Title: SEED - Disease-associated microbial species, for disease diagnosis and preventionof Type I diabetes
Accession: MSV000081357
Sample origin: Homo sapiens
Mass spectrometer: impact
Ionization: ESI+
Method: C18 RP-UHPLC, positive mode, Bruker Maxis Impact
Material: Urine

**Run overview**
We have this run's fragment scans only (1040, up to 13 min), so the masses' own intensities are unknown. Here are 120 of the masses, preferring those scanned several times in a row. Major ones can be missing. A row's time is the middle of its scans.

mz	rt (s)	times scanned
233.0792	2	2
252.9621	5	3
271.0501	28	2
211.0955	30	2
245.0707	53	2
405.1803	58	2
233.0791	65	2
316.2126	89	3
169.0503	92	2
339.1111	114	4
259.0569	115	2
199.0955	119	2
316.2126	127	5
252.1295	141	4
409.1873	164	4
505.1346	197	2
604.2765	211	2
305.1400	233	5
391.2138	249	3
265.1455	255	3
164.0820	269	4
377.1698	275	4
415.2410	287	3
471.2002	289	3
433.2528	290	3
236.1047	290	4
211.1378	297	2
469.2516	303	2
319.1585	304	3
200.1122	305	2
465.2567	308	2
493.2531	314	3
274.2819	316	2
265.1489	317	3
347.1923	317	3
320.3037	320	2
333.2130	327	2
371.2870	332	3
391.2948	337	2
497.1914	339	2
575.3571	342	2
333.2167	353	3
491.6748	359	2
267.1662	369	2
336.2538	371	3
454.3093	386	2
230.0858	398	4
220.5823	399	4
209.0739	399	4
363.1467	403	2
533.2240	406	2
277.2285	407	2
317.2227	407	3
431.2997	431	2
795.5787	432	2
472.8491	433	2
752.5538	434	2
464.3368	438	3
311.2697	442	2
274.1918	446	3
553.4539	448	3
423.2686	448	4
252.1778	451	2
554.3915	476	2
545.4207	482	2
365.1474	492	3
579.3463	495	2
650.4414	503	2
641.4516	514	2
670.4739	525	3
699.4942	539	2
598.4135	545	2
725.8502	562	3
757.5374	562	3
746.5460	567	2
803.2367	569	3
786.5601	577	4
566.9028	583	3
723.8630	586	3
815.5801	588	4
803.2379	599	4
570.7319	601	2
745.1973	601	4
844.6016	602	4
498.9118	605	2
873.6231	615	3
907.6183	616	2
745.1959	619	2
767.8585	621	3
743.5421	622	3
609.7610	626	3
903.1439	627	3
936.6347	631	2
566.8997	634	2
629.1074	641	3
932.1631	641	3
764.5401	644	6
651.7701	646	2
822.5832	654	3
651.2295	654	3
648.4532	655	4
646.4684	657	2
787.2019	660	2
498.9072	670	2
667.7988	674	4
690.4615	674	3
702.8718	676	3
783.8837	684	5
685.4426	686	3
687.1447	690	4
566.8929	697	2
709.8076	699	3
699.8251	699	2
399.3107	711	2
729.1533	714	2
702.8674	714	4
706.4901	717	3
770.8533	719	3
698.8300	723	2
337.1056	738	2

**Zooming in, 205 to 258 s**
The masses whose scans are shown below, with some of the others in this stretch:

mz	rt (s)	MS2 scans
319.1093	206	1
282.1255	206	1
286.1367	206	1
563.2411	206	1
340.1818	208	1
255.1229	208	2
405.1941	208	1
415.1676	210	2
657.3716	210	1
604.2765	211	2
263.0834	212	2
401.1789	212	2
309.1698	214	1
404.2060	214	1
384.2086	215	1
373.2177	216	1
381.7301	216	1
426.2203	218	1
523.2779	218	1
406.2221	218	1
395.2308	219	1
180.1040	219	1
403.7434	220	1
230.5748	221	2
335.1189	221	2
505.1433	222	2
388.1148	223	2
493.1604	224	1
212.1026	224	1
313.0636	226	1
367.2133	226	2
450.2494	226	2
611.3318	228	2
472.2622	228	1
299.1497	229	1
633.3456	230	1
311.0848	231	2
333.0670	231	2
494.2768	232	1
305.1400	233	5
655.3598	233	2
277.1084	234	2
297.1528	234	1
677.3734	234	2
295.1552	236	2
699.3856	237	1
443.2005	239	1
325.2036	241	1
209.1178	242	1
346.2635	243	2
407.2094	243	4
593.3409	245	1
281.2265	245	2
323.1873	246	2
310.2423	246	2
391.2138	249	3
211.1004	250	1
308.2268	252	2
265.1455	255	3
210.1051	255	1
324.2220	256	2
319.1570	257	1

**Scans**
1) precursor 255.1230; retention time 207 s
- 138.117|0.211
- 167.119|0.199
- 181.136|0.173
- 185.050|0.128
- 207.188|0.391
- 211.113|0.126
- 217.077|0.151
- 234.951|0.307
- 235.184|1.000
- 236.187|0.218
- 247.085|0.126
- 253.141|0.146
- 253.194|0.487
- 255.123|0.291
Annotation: Composition C13H19O5+; not identified further. A better scan would help confirm this. Some main peaks are unassigned, so the spectrum may be mixed.

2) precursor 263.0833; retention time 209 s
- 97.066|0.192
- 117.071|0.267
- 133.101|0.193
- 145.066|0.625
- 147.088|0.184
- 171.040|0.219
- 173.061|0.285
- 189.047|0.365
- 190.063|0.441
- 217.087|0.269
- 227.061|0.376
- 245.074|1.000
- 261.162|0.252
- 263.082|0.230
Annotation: Candidate ion formulas, none certain: C14H16O3P+ 0.77; C16H11N2O2+ 0.23. Assuming C14H16O3P+: fragments: 133.101 C10H13+, 117.071 C9H9+. Losses from the precursor: H2O to 245.074, 2 H2O to 227.061.

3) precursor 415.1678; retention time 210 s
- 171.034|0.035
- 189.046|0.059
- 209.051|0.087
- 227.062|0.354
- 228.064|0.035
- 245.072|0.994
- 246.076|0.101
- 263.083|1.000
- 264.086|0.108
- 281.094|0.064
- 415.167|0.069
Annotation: Candidate ion formulas, none certain: C22H27N2O4S+ 0.27.

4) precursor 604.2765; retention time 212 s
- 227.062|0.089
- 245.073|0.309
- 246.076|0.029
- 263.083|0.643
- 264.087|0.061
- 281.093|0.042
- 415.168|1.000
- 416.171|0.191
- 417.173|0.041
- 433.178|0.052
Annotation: Candidate ion formulas, none certain: C31H42NO11+ 0.17.

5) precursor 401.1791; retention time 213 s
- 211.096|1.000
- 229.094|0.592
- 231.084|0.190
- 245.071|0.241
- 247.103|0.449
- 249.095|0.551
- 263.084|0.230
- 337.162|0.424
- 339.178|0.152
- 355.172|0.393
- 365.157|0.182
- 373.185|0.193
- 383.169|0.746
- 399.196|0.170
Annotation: Best ion formula, uncertain: C17H30NaO9+. A better scan would help confirm this.
Peak formulas, by exact mass:
  383.169 C17H28NaO8+ (loss of H2O)
  373.185 C16H30NaO8+ (loss of CO)
  355.172 C16H28NaO7+ (loss of CH2O2)
  339.178 C16H28NaO6+ (loss of CH2O3)
  337.162 C16H26NaO6+ (loss of CH2O2 + H2O)
  231.084 C8H16NaO6+
  229.094 C7H17O8+

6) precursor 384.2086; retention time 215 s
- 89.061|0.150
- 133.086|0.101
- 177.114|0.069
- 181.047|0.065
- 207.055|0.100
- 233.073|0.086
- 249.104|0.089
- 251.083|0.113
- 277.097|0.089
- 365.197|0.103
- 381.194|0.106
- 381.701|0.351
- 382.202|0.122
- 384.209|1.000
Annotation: Small ions: 89.061 C4H9O2+.

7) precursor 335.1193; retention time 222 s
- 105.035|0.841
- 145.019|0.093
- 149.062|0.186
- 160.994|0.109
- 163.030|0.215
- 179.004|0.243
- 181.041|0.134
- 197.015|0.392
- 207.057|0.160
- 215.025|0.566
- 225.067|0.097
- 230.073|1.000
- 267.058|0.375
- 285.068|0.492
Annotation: Candidate ion formulas, none certain: C15H19N4O3S+ 0.09. Losses from the precursor: C5H8 to 267.058.

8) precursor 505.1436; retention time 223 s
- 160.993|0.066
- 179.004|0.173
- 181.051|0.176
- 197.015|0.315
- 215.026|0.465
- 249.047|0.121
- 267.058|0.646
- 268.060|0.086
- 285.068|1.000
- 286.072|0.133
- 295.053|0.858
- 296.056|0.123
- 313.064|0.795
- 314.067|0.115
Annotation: Reads as iron adduct ion (FeC17H34N2O10Na+).

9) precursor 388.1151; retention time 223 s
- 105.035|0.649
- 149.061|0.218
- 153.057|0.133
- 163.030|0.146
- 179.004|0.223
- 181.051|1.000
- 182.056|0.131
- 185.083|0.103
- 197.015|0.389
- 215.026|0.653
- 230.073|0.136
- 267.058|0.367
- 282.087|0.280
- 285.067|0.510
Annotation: Candidate ion formulas, none certain: C19H22N3O2S2+ 0.52. If right, neutral C19H21N3O2S2, [M+H]+. Assuming C19H22N3O2S2+: fragment formulas: 285.067 C15H13N2O2S+, 267.058 C15H11N2OS+, 230.073 C12H12N3S+, 215.026 C11H7N2OS+, 149.061 C9H9O2+.

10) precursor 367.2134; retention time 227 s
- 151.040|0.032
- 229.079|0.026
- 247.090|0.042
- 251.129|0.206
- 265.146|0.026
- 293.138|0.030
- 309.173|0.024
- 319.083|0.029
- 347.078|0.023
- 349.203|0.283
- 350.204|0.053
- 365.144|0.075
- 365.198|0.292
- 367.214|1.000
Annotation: Best ion formula, uncertain: C18H32NaO6+. A better scan would help confirm this.

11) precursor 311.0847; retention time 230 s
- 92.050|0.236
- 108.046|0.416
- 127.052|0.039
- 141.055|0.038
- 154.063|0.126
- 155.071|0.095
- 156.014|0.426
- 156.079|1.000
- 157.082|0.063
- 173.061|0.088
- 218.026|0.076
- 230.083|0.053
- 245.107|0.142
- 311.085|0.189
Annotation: [M+H]+ of C12H14N4O4S; a weak lead is Sulfadimethoxine, COc1cc(NS(=O)(=O)c2ccc(N)cc2)nc(OC)n1 or something close to it. This ion alone may not settle the call.
Peak formulas, by exact mass:
  218.026 C11H8NO2S+ (loss of CH7N3O2)
  155.071 C8H11O3+
  108.046 C6H6NO+
  92.050 C6H6N+

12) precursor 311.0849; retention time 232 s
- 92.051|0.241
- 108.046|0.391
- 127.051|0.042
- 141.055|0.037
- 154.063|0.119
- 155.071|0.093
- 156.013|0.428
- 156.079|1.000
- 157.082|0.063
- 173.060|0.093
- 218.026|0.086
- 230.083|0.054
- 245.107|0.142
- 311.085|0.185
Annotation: [M+H]+ of C12H14N4O4S; a weak lead is Sulfadimethoxine, COc1cc(NS(=O)(=O)c2ccc(N)cc2)nc(OC)n1 or something close to it. This ion alone may not settle the call.
Peak formulas, by exact mass:
  156.013 C6H6NO2S+
  155.071 C8H11O3+
  127.051 C5H7N2O2+
  108.046 C6H6NO+
  92.051 C6H6N+

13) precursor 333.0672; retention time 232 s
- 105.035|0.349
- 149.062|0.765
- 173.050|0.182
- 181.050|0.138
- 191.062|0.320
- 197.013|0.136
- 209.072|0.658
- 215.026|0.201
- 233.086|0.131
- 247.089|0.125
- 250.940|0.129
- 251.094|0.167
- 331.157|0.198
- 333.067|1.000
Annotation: Appears at about the same time as scan 11, and the two masses fit one molecule, C12H14N4O4S, as [M+H]+ there and [M+Na]+ here. [M+Na]+ of C12H14N4O4S; a weak lead is Sulfadimethoxine, COc1cc(NS(=O)(=O)c2ccc(N)cc2)nc(OC)n1 or something close to it. A better scan would help confirm this.
Peak formulas, by exact mass:
  333.067 C12H14N4NaO4S+ (precursor)
  173.050 C5H9N4OS+
  105.035 C7H5O+
Chance of each structure for C12H14N4O4S [M+Na]+:
  Sulfadimethoxine, COc1cc(NS(=O)(=O)c2ccc(N)cc2)nc(OC)n1: 0.23
  not listed: 0.77

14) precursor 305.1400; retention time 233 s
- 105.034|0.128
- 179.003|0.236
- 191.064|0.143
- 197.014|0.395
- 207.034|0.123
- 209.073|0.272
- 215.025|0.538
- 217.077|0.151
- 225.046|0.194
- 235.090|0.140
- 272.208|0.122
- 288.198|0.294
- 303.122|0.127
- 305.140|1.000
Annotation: No annotation.

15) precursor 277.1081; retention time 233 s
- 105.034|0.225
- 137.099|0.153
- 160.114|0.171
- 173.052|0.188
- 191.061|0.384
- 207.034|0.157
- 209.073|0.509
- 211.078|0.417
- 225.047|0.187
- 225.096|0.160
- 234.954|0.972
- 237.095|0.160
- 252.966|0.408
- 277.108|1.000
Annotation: Likely inorganic or metal-containing ion. A better scan would help confirm this.

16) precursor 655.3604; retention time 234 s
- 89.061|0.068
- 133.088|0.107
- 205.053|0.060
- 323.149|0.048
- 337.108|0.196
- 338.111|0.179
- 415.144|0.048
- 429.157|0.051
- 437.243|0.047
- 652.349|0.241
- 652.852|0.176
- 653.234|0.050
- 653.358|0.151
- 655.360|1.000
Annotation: Small ions: 89.061 C4H9O2+.

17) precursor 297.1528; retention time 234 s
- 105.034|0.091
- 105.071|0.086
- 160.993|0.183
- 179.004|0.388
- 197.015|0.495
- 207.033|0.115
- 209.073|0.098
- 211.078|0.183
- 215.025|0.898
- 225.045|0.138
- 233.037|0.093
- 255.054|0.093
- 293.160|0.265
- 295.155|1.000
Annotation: Unknown.

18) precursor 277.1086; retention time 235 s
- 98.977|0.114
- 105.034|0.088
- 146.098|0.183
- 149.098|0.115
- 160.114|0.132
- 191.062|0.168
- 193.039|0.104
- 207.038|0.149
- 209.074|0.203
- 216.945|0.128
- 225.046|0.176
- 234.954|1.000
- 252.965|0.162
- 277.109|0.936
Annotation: Likely inorganic or metal-containing ion. A better scan would help confirm this.

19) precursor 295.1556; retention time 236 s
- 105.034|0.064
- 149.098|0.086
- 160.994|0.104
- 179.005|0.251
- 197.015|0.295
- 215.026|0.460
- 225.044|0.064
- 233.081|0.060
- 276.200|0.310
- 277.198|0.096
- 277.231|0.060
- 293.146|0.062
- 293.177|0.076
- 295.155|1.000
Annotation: Losses from the precursor: C6H10O4 to 149.098.

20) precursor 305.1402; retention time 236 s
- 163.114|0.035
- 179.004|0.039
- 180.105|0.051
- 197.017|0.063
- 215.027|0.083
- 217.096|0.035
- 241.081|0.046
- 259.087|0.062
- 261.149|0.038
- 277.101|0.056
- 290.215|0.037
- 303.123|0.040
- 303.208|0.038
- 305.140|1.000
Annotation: Losses from the precursor: CO2 to 261.149.

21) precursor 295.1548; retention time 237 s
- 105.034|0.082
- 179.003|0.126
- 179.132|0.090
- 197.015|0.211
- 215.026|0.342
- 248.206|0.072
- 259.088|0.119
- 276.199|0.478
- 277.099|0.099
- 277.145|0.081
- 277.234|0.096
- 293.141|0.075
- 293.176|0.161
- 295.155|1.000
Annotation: Losses from the precursor: H2O to 277.145.

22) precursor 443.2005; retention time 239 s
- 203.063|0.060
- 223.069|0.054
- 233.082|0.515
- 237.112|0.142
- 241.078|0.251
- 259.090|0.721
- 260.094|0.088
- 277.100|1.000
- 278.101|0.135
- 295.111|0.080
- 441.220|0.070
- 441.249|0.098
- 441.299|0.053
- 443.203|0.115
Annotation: Candidate ion formulas, none certain: C24H31N2O4S+ 0.09.

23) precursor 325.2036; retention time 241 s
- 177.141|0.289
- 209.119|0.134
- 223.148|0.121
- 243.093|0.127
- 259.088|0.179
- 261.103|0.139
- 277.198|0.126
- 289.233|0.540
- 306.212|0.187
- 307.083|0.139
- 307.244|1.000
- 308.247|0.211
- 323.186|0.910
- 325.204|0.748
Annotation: Losses from the precursor: CH4S to 277.198.

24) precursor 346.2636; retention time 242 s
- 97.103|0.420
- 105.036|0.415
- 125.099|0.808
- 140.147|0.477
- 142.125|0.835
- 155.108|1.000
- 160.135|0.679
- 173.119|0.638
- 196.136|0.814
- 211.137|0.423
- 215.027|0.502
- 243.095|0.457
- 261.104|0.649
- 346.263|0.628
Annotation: Best ion formula, uncertain: C18H36NO5+. A better scan would help confirm this.

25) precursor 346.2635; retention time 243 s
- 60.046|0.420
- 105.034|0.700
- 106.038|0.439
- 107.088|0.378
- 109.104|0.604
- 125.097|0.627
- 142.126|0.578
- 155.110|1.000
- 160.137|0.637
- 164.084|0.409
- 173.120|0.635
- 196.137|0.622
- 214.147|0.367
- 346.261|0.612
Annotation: Best ion formula, uncertain: C18H36NO5+. A better scan would help confirm this. Some main peaks are unassigned, so the spectrum may be mixed.

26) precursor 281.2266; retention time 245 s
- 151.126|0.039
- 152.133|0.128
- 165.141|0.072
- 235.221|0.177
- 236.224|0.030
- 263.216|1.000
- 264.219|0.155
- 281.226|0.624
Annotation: Losses from the precursor: H2O to 263.216, CH2O2 to 235.221.

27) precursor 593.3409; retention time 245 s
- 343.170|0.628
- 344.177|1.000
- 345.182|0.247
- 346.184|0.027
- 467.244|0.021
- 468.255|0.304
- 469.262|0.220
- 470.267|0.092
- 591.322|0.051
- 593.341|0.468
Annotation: Ion C33H45N4O6+, likely [M+H]+ of C33H44N4O6; structure open. Class: Tetrapyrroles and derivatives. A better scan would help confirm this.
Peak formulas, by exact mass:
  593.341 C33H45N4O6+ (precursor)
  469.262 C28H37O6+
  344.177 C22H22N3O+
  343.170 C24H23O2+
Chance of each structure for C33H44N4O6 [M+H]+:
  CCC1=C(C)C(=O)NC1CC1=NC(=Cc2[nH]c(CC3NC(=O)C(CC)C3C)c(C)c2CCC(=O)O)C(CCC(=O)O)=C1C (in silico): 0.10
  CCC=C(C)C(Cc1[nH]c(C=C2N=C(CC3NC(=O)C(C)=C3CC)C(C)=C2CCC(=O)O)c(CCC(=O)O)c1C)NC=O: 0.03
  not listed: 0.87

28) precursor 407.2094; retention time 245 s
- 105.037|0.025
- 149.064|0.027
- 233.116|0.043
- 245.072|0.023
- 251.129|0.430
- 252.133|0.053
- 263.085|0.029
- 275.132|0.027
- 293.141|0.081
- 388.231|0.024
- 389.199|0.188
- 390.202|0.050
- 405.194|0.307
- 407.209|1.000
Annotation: Best ion formula, uncertain: C20H32NaO7+. A better scan would help confirm this.

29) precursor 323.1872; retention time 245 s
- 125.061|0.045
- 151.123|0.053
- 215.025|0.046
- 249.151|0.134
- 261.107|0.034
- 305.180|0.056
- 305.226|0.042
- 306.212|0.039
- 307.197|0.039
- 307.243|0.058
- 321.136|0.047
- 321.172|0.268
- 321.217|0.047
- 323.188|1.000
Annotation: Candidate ion formulas, none certain: C19H23N4O+ 0.17.

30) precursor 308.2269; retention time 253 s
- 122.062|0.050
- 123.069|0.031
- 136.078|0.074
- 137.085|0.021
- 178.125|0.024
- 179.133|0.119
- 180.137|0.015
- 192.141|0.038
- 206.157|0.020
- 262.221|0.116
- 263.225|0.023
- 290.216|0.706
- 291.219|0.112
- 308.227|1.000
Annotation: Losses from the precursor: H2O to 290.216, CH2O2 to 262.221.

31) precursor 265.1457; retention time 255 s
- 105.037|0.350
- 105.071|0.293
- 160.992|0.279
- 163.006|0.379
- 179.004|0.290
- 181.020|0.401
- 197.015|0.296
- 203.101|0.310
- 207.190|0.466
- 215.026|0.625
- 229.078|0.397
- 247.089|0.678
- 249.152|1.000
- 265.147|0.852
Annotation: Best ion formula, uncertain: C15H21O4+. A better scan would help confirm this. Some main peaks are unassigned, so the spectrum may be mixed.

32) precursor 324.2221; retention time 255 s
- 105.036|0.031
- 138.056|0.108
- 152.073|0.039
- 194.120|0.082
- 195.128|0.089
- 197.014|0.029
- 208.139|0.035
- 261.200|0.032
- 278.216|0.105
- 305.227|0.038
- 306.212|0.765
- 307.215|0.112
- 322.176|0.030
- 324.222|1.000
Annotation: Candidate ion formulas, none certain: C15H34NO4S+ 0.08. Losses from the precursor: H2O to 306.212, CH2O2 to 278.216.

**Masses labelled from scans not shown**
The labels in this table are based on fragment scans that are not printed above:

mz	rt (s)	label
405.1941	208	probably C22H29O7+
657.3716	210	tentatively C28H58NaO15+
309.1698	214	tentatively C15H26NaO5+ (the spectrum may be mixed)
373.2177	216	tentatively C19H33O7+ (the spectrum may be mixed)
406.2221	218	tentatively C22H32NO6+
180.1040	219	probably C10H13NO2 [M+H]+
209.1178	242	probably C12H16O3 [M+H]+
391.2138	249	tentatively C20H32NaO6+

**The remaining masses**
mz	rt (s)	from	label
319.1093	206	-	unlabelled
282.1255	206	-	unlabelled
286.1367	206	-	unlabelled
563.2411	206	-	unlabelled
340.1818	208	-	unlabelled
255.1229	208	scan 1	probably C13H19O5+ (the spectrum may be mixed)
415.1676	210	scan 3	unlabelled
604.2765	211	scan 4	unlabelled
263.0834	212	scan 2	unlabelled
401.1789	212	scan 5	tentatively C17H30NaO9+
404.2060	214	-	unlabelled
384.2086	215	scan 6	unlabelled
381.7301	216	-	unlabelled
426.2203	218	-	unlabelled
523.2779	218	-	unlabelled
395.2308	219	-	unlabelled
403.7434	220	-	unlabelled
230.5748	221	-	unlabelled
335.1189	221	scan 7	unlabelled
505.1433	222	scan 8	probably an iron adduct ion
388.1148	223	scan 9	unlabelled
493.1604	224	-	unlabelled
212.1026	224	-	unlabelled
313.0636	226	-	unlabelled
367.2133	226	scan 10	tentatively C18H32NaO6+
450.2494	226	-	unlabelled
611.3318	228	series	likely an ethoxylated polymer, in a series 44.026 Da apart in neutral mass
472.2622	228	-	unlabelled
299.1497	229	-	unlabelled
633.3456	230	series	likely an ethoxylated polymer, in a series 44.026 Da apart in neutral mass
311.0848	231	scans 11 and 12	tentatively Sulfadimethoxine or an isomer, C12H14N4O4S [M+H]+, often an added standard
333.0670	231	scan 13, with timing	probably [M+Na]+ of the molecule that gives 311.0848 (tentatively Sulfadimethoxine or an isomer), often an added standard
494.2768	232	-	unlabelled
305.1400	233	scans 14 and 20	unlabelled
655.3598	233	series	likely an ethoxylated polymer, in a series 44.026 Da apart in neutral mass
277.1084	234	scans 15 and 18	probably an inorganic or metal-containing ion
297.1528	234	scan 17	unlabelled
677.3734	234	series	likely an ethoxylated polymer, in a series 44.026 Da apart in neutral mass
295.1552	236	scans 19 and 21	unlabelled
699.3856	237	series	likely an ethoxylated polymer, in a series 44.026 Da apart in neutral mass
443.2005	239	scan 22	unlabelled
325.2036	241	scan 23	unlabelled
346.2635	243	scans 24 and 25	tentatively C18H36NO5+
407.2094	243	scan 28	tentatively C20H32NaO7+
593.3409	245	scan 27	probably C33H44N4O6 [M+H]+
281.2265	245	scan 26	unlabelled
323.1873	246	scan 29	unlabelled
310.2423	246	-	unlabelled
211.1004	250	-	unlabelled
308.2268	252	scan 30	unlabelled
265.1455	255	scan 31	tentatively C15H21O4+ (the spectrum may be mixed)
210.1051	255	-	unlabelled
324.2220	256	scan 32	unlabelled
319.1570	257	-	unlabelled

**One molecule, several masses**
- At 231 s, 2 masses probably come from one molecule, tentatively Sulfadimethoxine or an isomer (C12H14N4O4S), often an added standard: 311.0848 [M+H]+ and 333.0670 [M+Na]+.